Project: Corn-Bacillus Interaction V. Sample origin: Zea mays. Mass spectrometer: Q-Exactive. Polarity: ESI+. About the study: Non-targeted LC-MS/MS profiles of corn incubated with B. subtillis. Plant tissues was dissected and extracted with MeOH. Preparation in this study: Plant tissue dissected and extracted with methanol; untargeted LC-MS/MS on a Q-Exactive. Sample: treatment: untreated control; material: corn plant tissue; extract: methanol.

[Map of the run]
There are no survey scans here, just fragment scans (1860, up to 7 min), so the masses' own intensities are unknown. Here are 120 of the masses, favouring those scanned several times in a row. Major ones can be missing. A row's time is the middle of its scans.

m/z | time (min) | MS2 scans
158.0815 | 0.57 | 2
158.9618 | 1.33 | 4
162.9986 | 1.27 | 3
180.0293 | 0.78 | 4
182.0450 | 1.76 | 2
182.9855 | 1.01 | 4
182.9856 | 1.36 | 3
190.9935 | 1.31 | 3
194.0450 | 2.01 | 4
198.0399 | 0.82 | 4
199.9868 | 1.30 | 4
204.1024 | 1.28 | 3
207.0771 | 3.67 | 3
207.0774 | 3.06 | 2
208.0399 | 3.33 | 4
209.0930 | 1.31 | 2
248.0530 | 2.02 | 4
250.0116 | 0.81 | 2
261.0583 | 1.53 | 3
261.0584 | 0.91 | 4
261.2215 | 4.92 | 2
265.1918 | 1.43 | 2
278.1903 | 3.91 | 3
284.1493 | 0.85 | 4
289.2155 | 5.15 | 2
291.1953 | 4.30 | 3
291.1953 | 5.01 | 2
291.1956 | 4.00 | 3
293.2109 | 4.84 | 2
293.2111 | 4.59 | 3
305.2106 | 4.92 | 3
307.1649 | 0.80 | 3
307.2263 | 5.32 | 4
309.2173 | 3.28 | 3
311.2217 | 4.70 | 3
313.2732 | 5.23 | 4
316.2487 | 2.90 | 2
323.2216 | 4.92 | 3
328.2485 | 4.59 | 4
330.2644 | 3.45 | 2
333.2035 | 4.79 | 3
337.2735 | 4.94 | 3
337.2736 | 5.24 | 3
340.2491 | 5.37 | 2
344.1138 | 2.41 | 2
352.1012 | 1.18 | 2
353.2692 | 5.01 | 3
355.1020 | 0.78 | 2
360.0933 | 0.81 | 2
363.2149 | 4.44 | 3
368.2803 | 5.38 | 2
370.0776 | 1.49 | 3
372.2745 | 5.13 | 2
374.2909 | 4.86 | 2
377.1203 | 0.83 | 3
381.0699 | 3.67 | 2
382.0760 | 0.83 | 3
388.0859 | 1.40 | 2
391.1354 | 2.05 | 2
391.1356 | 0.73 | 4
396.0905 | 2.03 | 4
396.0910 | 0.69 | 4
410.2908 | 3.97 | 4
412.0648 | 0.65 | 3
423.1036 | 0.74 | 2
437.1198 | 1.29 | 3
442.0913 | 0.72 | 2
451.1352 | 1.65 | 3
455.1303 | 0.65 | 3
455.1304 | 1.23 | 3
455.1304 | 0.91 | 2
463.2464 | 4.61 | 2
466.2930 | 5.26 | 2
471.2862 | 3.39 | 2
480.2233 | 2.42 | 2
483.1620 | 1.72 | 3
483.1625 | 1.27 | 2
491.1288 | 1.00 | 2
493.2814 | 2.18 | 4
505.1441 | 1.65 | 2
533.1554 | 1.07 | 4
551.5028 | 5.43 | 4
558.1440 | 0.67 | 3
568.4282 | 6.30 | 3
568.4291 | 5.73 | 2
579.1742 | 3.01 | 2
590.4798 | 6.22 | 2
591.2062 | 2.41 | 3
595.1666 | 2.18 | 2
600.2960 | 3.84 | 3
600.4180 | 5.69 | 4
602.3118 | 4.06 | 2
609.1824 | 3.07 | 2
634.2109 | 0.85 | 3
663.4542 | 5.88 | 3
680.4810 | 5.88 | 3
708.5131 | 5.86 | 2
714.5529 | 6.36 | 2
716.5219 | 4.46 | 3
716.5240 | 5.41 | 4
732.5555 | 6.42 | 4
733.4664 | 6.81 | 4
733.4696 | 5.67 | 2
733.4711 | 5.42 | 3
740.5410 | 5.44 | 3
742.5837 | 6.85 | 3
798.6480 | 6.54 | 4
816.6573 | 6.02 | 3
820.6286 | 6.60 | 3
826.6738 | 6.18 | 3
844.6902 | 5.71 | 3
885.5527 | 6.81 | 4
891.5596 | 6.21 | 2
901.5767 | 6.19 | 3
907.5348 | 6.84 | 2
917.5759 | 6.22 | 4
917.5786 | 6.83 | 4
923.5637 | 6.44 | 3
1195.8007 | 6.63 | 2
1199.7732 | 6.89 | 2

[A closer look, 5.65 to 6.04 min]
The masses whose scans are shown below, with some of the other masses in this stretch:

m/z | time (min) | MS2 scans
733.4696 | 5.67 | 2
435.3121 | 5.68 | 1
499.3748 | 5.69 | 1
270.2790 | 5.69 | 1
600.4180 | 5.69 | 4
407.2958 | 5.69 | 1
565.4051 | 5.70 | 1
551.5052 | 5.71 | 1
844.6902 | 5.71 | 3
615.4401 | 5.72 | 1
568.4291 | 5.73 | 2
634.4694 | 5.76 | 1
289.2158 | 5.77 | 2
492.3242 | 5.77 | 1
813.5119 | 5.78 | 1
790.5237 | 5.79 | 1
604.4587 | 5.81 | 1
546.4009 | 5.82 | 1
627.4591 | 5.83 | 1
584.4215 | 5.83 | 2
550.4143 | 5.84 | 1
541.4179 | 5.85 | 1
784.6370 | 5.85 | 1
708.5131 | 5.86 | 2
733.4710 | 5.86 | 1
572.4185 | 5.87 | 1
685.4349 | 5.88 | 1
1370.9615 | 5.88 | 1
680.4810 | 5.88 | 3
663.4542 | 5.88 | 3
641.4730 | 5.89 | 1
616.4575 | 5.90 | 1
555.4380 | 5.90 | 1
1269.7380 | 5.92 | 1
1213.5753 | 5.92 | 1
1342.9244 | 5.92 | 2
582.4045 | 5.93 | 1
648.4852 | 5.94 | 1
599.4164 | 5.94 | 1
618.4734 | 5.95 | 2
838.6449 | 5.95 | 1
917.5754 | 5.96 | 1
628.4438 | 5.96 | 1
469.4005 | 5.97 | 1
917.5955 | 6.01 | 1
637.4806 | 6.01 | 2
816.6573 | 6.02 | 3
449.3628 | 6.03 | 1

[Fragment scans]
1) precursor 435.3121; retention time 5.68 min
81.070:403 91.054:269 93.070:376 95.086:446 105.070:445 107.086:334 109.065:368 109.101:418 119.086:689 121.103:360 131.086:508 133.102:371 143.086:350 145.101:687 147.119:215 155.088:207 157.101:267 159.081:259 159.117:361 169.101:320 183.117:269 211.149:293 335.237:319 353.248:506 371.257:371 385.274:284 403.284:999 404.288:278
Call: Composition C26H43O5+; not identified further. Confidence 0.93.
Peak formulas, by exact mass:
  403.284: C25H39O4+ loss of CH4O
  385.274: C25H37O3+
  371.257: C24H35O3+
  353.248: C24H33O2+
  335.237: C24H31O+
  211.149: C16H19+
  183.117: C14H15+
  169.101: C13H13+
  159.117: C12H15+
  159.081: C11H11O+
  157.101: C12H13+
  145.101: C11H13+
  143.086: C11H11+
  133.102: C10H13+
  131.086: C10H11+
  119.086: C9H11+
  109.101: C8H13+
  109.065: C7H9O+
  107.086: C8H11+
  105.070: C8H9+
  95.086: C7H11+
  93.070: C7H9+
  91.054: C7H7+
  81.070: C6H9+

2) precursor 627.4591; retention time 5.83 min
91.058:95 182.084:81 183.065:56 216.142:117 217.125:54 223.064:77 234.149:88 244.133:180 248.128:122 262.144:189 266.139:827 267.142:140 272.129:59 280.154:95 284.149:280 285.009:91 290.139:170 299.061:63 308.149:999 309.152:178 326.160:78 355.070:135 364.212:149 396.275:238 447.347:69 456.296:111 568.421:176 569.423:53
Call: Ion formula probably C34H63N2O8+. Confidence 0.56.
Peak formulas, by exact mass:
  568.421: C32H58NO7+ loss of C2H5NO
  456.296: C24H42NO7+
  447.347: C28H47O4+
  396.275: C22H38NO5+
  326.160: C16H24NO6+
  308.149: C16H22NO5+
  290.139: C16H20NO4+
  284.149: C14H22NO5+
  280.154: C15H22NO4+
  272.129: C16H18NO3+
  266.139: C14H20NO4+
  262.144: C15H20NO3+
  248.128: C14H18NO3+
  244.133: C15H18NO2+
  234.149: C14H20NO2+
  183.065: C9H11O4+

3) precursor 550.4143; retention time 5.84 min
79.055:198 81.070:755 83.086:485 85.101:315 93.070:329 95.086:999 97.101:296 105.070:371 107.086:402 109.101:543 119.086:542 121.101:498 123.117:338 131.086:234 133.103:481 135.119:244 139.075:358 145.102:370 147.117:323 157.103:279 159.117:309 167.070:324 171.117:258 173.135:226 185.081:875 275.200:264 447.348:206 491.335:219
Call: Small ions: 171.117 C13H15+, 159.117 C12H15+, 147.117 C11H15+, 145.102 C11H13+, 131.086 C10H11+, 123.117 C9H15+, 121.101 C9H13+, 119.086 C9H11+, 109.101 C8H13+, 107.086 C8H11+, 105.070 C8H9+, 97.101 C7H13+, 95.086 C7H11+, 93.070 C7H9+, 85.101 C6H13+, 83.086 C6H11+, 81.070 C6H9+, 79.055 C6H7+. Ranked ion formulas (unconfirmed): C29H60NO6S+, score 0.14. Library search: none.

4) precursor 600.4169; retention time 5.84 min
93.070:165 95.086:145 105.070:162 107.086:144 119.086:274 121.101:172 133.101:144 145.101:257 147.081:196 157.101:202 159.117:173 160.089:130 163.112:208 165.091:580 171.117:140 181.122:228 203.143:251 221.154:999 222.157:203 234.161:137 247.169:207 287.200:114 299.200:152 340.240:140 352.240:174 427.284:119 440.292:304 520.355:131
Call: Ion formula probably C40H55O4+. The selected precursor is its M+1 isotope peak. Confidence 0.79.

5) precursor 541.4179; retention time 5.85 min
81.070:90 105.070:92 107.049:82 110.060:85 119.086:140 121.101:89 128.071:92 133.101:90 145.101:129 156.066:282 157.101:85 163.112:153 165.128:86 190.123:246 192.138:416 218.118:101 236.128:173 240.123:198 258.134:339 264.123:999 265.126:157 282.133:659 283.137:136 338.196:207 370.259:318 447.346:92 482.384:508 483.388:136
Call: Small ions: 165.128 C11H17O+, 163.112 C11H15O+, 157.101 C12H13+, 156.066 C7H10NO3+, 145.101 C11H13+, 133.101 C10H13+, 121.101 C9H13+, 119.086 C9H11+, 110.060 C6H8NO+, 107.049 C7H7O+, 105.070 C8H9+, 81.070 C6H9+. Formula: undetermined. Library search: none.

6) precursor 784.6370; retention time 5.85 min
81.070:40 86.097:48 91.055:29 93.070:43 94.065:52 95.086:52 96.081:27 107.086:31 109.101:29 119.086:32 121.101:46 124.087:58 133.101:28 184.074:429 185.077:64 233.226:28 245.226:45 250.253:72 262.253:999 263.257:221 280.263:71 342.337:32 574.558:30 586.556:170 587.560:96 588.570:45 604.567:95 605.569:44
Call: Small ions: 124.087 C6H10N3+, 95.086 C7H11+, 94.065 C6H8N+. Formula: undetermined. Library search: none.

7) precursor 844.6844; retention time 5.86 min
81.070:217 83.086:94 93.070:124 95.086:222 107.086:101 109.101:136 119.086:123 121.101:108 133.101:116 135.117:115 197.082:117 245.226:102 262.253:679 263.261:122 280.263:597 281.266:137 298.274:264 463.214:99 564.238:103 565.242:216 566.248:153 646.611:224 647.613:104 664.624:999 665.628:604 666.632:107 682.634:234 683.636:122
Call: A weak lead: HexCer 42:1;O4, C48H93NO10, [M+H]+. Confidence 0.61.
Peak formulas, by exact mass:
  683.636: C46H83O3+
  682.634: C42H84NO5+
  664.624: C42H82NO4+
  646.611: C42H80NO3+
  298.274: C18H36NO2+
  280.263: C18H34NO+
  262.253: C18H32N+
  245.226: C18H29+
  197.082: C10H13O4+
  135.117: C10H15+
  133.101: C10H13+
  121.101: C9H13+
  119.086: C9H11+
  109.101: C8H13+
  107.086: C8H11+
  95.086: C7H11+
  93.070: C7H9+
  83.086: C6H11+
  81.070: C6H9+

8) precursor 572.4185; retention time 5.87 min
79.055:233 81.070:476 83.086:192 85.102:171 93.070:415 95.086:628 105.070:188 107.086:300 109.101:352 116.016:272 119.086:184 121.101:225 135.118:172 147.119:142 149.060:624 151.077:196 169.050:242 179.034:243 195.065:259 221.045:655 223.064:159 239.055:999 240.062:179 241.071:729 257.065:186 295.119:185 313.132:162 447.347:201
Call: Small ions: 121.101 C9H13+, 119.086 C9H11+, 109.101 C8H13+, 107.086 C8H11+, 105.070 C8H9+, 95.086 C7H11+, 93.070 C7H9+, 85.102 C6H13+, 83.086 C6H11+, 81.070 C6H9+. Formula: undetermined. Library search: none.

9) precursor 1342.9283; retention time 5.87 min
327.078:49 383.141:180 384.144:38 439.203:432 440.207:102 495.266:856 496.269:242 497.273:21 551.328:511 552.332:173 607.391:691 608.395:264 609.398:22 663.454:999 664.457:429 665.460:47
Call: Ion formula probably C84H130NO8P2+. This ion alone may not settle the call. Some main peaks are unassigned, so the spectrum may be mixed.

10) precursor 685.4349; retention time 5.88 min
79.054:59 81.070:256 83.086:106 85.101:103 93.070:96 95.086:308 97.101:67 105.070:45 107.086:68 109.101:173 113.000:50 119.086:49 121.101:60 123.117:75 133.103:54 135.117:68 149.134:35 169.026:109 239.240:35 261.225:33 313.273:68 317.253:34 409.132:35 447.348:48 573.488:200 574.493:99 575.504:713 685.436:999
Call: Composition C42H63NaO4P+; not identified further. This ion alone may not settle the call.

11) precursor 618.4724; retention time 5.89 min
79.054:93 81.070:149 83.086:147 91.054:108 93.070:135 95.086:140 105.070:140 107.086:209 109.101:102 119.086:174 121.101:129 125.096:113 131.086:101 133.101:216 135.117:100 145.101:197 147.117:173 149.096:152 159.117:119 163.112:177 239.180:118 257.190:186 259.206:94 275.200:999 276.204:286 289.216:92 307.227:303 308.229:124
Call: Ranked ion formulas (unconfirmed): C37H64NO6+, score 0.68. Assuming C37H64NO6+: assigned ions: 307.227 C19H31O3+, 289.216 C19H29O2+, 275.200 C18H27O2+, 259.206 C18H27O+, 257.190 C18H25O+, 239.180 C18H23+, 163.112 C11H15O+, 159.117 C12H15+, 149.096 C10H13O+, 147.117 C11H15+, 145.101 C11H13+, 135.117 C10H15+, 133.101 C10H13+, 131.086 C10H11+, 125.096 C8H13O+, 121.101 C9H13+, 119.086 C9H11+, 109.101 C8H13+, 107.086 C8H11+, 105.070 C8H9+, 95.086 C7H11+, 93.070 C7H9+, 91.054 C7H7+, 83.086 C6H11+, 81.070 C6H9+, 79.054 C6H7+. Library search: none.

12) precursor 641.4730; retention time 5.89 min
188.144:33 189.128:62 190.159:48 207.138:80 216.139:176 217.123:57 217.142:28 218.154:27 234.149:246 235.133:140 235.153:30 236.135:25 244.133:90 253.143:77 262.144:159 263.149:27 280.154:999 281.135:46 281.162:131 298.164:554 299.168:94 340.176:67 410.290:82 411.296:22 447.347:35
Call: Ion formula probably C35H65N2O8+. Confidence 0.67.
Peak formulas, by exact mass:
  410.290: C23H40NO5+
  340.176: C17H26NO6+
  298.164: C15H24NO5+
  281.162: C15H23NO4+•
  281.135: C10H21N2O7+
  280.154: C15H22NO4+
  262.144: C15H20NO3+
  253.143: C14H21O4+
  244.133: C15H18NO2+
  235.133: C14H19O3+
  234.149: C14H20NO2+
  217.123: C14H17O2+
  216.139: C14H18NO+
  207.138: C13H19O2+
  190.159: C13H20N+
  189.128: C13H17O+

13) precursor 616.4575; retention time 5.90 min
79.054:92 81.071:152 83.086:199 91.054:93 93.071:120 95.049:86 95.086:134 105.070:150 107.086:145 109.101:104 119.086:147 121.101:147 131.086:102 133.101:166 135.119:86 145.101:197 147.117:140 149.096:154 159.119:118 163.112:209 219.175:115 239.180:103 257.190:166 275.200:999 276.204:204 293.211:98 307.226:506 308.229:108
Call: Small ions: 163.112 C11H15O+, 149.096 C10H13O+, 147.117 C11H15+, 145.101 C11H13+, 133.101 C10H13+, 131.086 C10H11+, 121.101 C9H13+, 119.086 C9H11+, 109.101 C8H13+, 107.086 C8H11+, 105.070 C8H9+, 95.086 C7H11+, 95.049 C6H7O+, 91.054 C7H7+, 83.086 C6H11+, 79.054 C6H7+. Formula: undetermined. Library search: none.

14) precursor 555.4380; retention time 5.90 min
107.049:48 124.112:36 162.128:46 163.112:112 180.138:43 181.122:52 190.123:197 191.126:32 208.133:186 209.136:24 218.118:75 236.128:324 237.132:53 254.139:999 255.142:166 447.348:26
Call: Ion formula probably C31H59N2O6+. Confidence 0.57.
Peak formulas, by exact mass:
  254.139: C13H20NO4+
  236.128: C13H18NO3+
  218.118: C13H16NO2+
  208.133: C12H18NO2+
  190.123: C12H16NO+
  181.122: C11H17O2+
  180.138: C11H18NO+
  163.112: C11H15O+
  162.128: C11H16N+
  107.049: C7H7O+

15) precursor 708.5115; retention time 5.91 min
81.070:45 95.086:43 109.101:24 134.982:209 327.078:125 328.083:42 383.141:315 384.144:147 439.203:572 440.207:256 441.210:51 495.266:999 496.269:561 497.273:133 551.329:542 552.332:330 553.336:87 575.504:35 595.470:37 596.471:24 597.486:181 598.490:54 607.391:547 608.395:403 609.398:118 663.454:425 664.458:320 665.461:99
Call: Precursor loses C2H7N to 663.454. Ranked ion formulas (unconfirmed): C37H76NO7P2+, score 0.16. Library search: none.

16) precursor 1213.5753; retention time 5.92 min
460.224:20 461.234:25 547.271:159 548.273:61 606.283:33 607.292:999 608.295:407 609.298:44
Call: Ion formula probably C72H77N8O10+. Some main peaks are unassigned, so the spectrum may be mixed.

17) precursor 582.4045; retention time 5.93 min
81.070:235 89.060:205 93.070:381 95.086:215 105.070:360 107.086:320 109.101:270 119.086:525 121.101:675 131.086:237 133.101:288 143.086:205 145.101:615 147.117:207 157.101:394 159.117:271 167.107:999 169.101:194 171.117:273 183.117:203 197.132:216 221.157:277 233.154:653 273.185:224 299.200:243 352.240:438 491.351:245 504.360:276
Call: Small ions: 171.117 C13H15+, 169.101 C13H13+, 159.117 C12H15+, 157.101 C12H13+, 147.117 C11H15+, 145.101 C11H13+, 143.086 C11H11+, 133.101 C10H13+, 131.086 C10H11+, 121.101 C9H13+, 119.086 C9H11+, 109.101 C8H13+, 107.086 C8H11+, 105.070 C8H9+, 95.086 C7H11+, 93.070 C7H9+, 89.060 C4H9O2+, 81.070 C6H9+. Formula: undetermined. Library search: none.

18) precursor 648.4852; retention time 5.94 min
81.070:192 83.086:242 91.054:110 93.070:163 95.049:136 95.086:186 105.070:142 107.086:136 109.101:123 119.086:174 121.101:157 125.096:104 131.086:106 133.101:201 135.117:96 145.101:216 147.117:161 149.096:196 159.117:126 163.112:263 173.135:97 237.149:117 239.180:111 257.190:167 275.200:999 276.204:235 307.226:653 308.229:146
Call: Ranked ion formulas (unconfirmed): C38H66NO7+, score 0.67. If right, neutral C38H65NO7, [M+H]+. Assuming C38H66NO7+: peaks explained: 307.226 C19H31O3+, 275.200 C18H27O2+, 257.190 C18H25O+, 239.180 C18H23+, 237.149 C14H21O3+, 163.112 C11H15O+, 159.117 C12H15+, 149.096 C10H13O+, 147.117 C11H15+, 145.101 C11H13+, 135.117 C10H15+, 133.101 C10H13+, 131.086 C10H11+, 125.096 C8H13O+, 121.101 C9H13+, 119.086 C9H11+, 109.101 C8H13+, 107.086 C8H11+, 105.070 C8H9+, 95.086 C7H11+, 95.049 C6H7O+, 93.070 C7H9+, 91.054 C7H7+, 83.086 C6H11+, 81.070 C6H9+. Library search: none.

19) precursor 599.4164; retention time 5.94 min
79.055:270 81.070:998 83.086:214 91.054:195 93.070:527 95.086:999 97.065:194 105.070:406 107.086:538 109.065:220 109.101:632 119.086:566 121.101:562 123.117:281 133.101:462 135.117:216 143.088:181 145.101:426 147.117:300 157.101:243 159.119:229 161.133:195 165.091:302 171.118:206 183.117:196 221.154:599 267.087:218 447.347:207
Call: Ranked ion formulas (unconfirmed): C33H59O9+, score 0.72. If right, neutral C33H58O9, [M+H]+. Assuming C33H59O9+: peaks explained: 447.347 C28H47O4+, 267.087 C13H15O6+, 221.154 C14H21O2+, 183.117 C14H15+, 171.118 C13H15+, 165.091 C10H13O2+, 161.133 C12H17+, 157.101 C12H13+, 147.117 C11H15+, 145.101 C11H13+, 135.117 C10H15+, 133.101 C10H13+, 123.117 C9H15+, 121.101 C9H13+, 119.086 C9H11+, 109.101 C8H13+, 109.065 C7H9O+, 107.086 C8H11+, 105.070 C8H9+, 97.065 C6H9O+, 95.086 C7H11+, 93.070 C7H9+, 91.054 C7H7+, 83.086 C6H11+, 81.070 C6H9+, 79.055 C6H7+. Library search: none.

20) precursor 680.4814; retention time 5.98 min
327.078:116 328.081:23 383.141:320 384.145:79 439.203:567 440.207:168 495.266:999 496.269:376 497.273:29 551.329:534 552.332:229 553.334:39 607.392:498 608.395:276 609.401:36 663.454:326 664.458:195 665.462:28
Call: Likely Tris(2,4-di-tert-butylphenyl)phosphate, CC(C)(C)c1ccc(OP(=O)(Oc2ccc(C(C)(C)C)cc2C(C)(C)C)Oc2ccc(C(C)(C)C)cc2C(C)(C)C)c(C(C)(C)C)c1 (C42H63O4P, [M+NH4]+). Confidence 0.86. Likely class: Organic phosphoric acids and derivatives.
Ranked candidates for C42H63O4P [M+NH4]+:
  Tris(2,4-di-tert-butylphenyl)phosphate, CC(C)(C)c1ccc(OP(=O)(Oc2ccc(C(C)(C)C)cc2C(C)(C)C)Oc2ccc(C(C)(C)C)cc2C(C)(C)C)c(C(C)(C)C)c1, p=86%
  none of these, p=14%
Peak formulas, by exact mass:
  663.454: C42H64O4P+ loss of NH3
  607.392: C38H56O4P+ loss of C4H11N
  551.329: C34H48O4P+
  495.266: C30H40O4P+
  439.203: C26H32O4P+
  383.141: C22H24O4P+
  327.078: C18H16O4P+

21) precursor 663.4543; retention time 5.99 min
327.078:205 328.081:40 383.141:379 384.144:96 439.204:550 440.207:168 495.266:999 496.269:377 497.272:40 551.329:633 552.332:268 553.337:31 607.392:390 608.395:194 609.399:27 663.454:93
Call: Elutes with scan 20, and the two masses fit one molecule, C42H63O4P, as [M+NH4]+ there and [M+H]+ here. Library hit: Tris(2,4-di-tert-butylphenyl)phosphate; C42H63O4P; [M+H]+; CC(C)(C)c1ccc(OP(=O)(Oc2ccc(C(C)(C)C)cc2C(C)(C)C)Oc2ccc(C(C)(C)C)cc2C(C)(C)C)c(C(C)(C)C)c1. A positional isomer or stereoisomer could give the same spectrum. Belongs to Organic phosphoric acids and derivatives.
Peak formulas, by exact mass:
  663.454: C42H64O4P+ (precursor)
  607.392: C38H56O4P+ loss of C4H8
  551.329: C34H48O4P+
  495.266: C30H40O4P+
  439.204: C26H32O4P+
  383.141: C22H24O4P+
  327.078: C18H16O4P+

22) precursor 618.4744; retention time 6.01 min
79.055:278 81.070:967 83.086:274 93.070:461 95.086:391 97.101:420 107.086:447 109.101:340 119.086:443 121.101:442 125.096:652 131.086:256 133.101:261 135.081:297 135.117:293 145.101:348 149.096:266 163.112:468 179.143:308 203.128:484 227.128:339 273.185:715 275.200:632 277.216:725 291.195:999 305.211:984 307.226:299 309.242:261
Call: Ranked ion formulas (unconfirmed): C37H64NO6+, score 0.77. If right, neutral C37H60O6, [M+NH4]+. Assuming C37H64NO6+: assigned ions: 309.242 C19H33O3+, 307.226 C19H31O3+, 305.211 C19H29O3+, 291.195 C18H27O3+, 277.216 C18H29O2+, 275.200 C18H27O2+, 273.185 C18H25O2+, 227.128 C12H19O4+, 203.128 C10H19O4+, 179.143 C12H19O+, 163.112 C11H15O+, 149.096 C10H13O+, 145.101 C11H13+, 135.117 C10H15+, 135.081 C9H11O+, 133.101 C10H13+, 131.086 C10H11+, 125.096 C8H13O+, 121.101 C9H13+, 119.086 C9H11+, 109.101 C8H13+, 107.086 C8H11+, 97.101 C7H13+, 95.086 C7H11+, 93.070 C7H9+, 83.086 C6H11+, 81.070 C6H9+, 79.055 C6H7+. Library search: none.

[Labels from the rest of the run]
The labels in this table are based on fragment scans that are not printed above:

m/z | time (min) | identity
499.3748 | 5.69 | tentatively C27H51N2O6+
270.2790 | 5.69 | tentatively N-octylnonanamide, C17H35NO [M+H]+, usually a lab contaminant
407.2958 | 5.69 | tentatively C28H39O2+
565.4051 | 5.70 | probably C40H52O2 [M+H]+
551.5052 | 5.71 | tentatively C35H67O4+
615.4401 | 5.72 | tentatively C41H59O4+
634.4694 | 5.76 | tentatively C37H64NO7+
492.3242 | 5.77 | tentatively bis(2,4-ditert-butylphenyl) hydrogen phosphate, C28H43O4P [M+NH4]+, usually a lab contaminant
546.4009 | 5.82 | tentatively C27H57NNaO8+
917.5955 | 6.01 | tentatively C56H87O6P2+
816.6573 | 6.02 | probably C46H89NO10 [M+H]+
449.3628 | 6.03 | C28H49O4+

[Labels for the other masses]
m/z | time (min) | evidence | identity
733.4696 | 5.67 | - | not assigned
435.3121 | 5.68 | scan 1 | C26H43O5+
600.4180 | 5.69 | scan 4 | perhaps an isotope peak of C40H55O4+
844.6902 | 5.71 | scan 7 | tentatively HexCer 42:1;O4, C48H93NO10 [M+H]+
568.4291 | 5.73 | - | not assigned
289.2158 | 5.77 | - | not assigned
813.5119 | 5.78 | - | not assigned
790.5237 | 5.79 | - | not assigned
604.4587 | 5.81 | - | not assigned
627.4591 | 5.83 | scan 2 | tentatively C34H63N2O8+
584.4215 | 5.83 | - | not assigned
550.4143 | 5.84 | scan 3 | not assigned
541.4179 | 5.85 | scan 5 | not assigned
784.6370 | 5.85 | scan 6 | not assigned
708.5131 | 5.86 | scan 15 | not assigned
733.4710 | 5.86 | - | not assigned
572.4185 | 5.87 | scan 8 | not assigned
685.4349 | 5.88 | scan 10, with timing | probably [M+Na]+ of the molecule that gives 663.4542 (putatively Tris(2,4-di-tert-butylphenyl)phosphate), usually a lab contaminant
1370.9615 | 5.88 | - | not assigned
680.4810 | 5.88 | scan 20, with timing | probably [M+NH4]+ of the molecule that gives 663.4542 (putatively Tris(2,4-di-tert-butylphenyl)phosphate), usually a lab contaminant
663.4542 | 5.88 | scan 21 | putatively Tris(2,4-di-tert-butylphenyl)phosphate, C42H63O4P [M+H]+, usually a lab contaminant
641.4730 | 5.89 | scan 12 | tentatively C35H65N2O8+
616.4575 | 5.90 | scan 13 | not assigned
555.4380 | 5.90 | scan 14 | tentatively C31H59N2O6+
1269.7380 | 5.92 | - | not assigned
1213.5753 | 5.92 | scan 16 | tentatively C72H77N8O10+ (the spectrum may be mixed)
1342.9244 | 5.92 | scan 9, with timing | probably [2M+NH4]+ of the molecule that gives 663.4542 (putatively Tris(2,4-di-tert-butylphenyl)phosphate), usually a lab contaminant
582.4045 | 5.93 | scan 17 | not assigned
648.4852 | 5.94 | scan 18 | not assigned
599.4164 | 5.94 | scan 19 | not assigned
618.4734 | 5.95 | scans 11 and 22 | not assigned
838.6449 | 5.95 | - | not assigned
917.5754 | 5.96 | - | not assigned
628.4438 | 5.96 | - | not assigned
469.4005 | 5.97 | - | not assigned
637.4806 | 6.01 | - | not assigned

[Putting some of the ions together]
- At 5.88 min, 4 masses probably come from one molecule, putatively Tris(2,4-di-tert-butylphenyl)phosphate (C42H63O4P), usually a lab contaminant: 663.4542 [M+H]+, 685.4349 [M+Na]+, 680.4810 [M+NH4]+ and 1342.9244 [2M+NH4]+.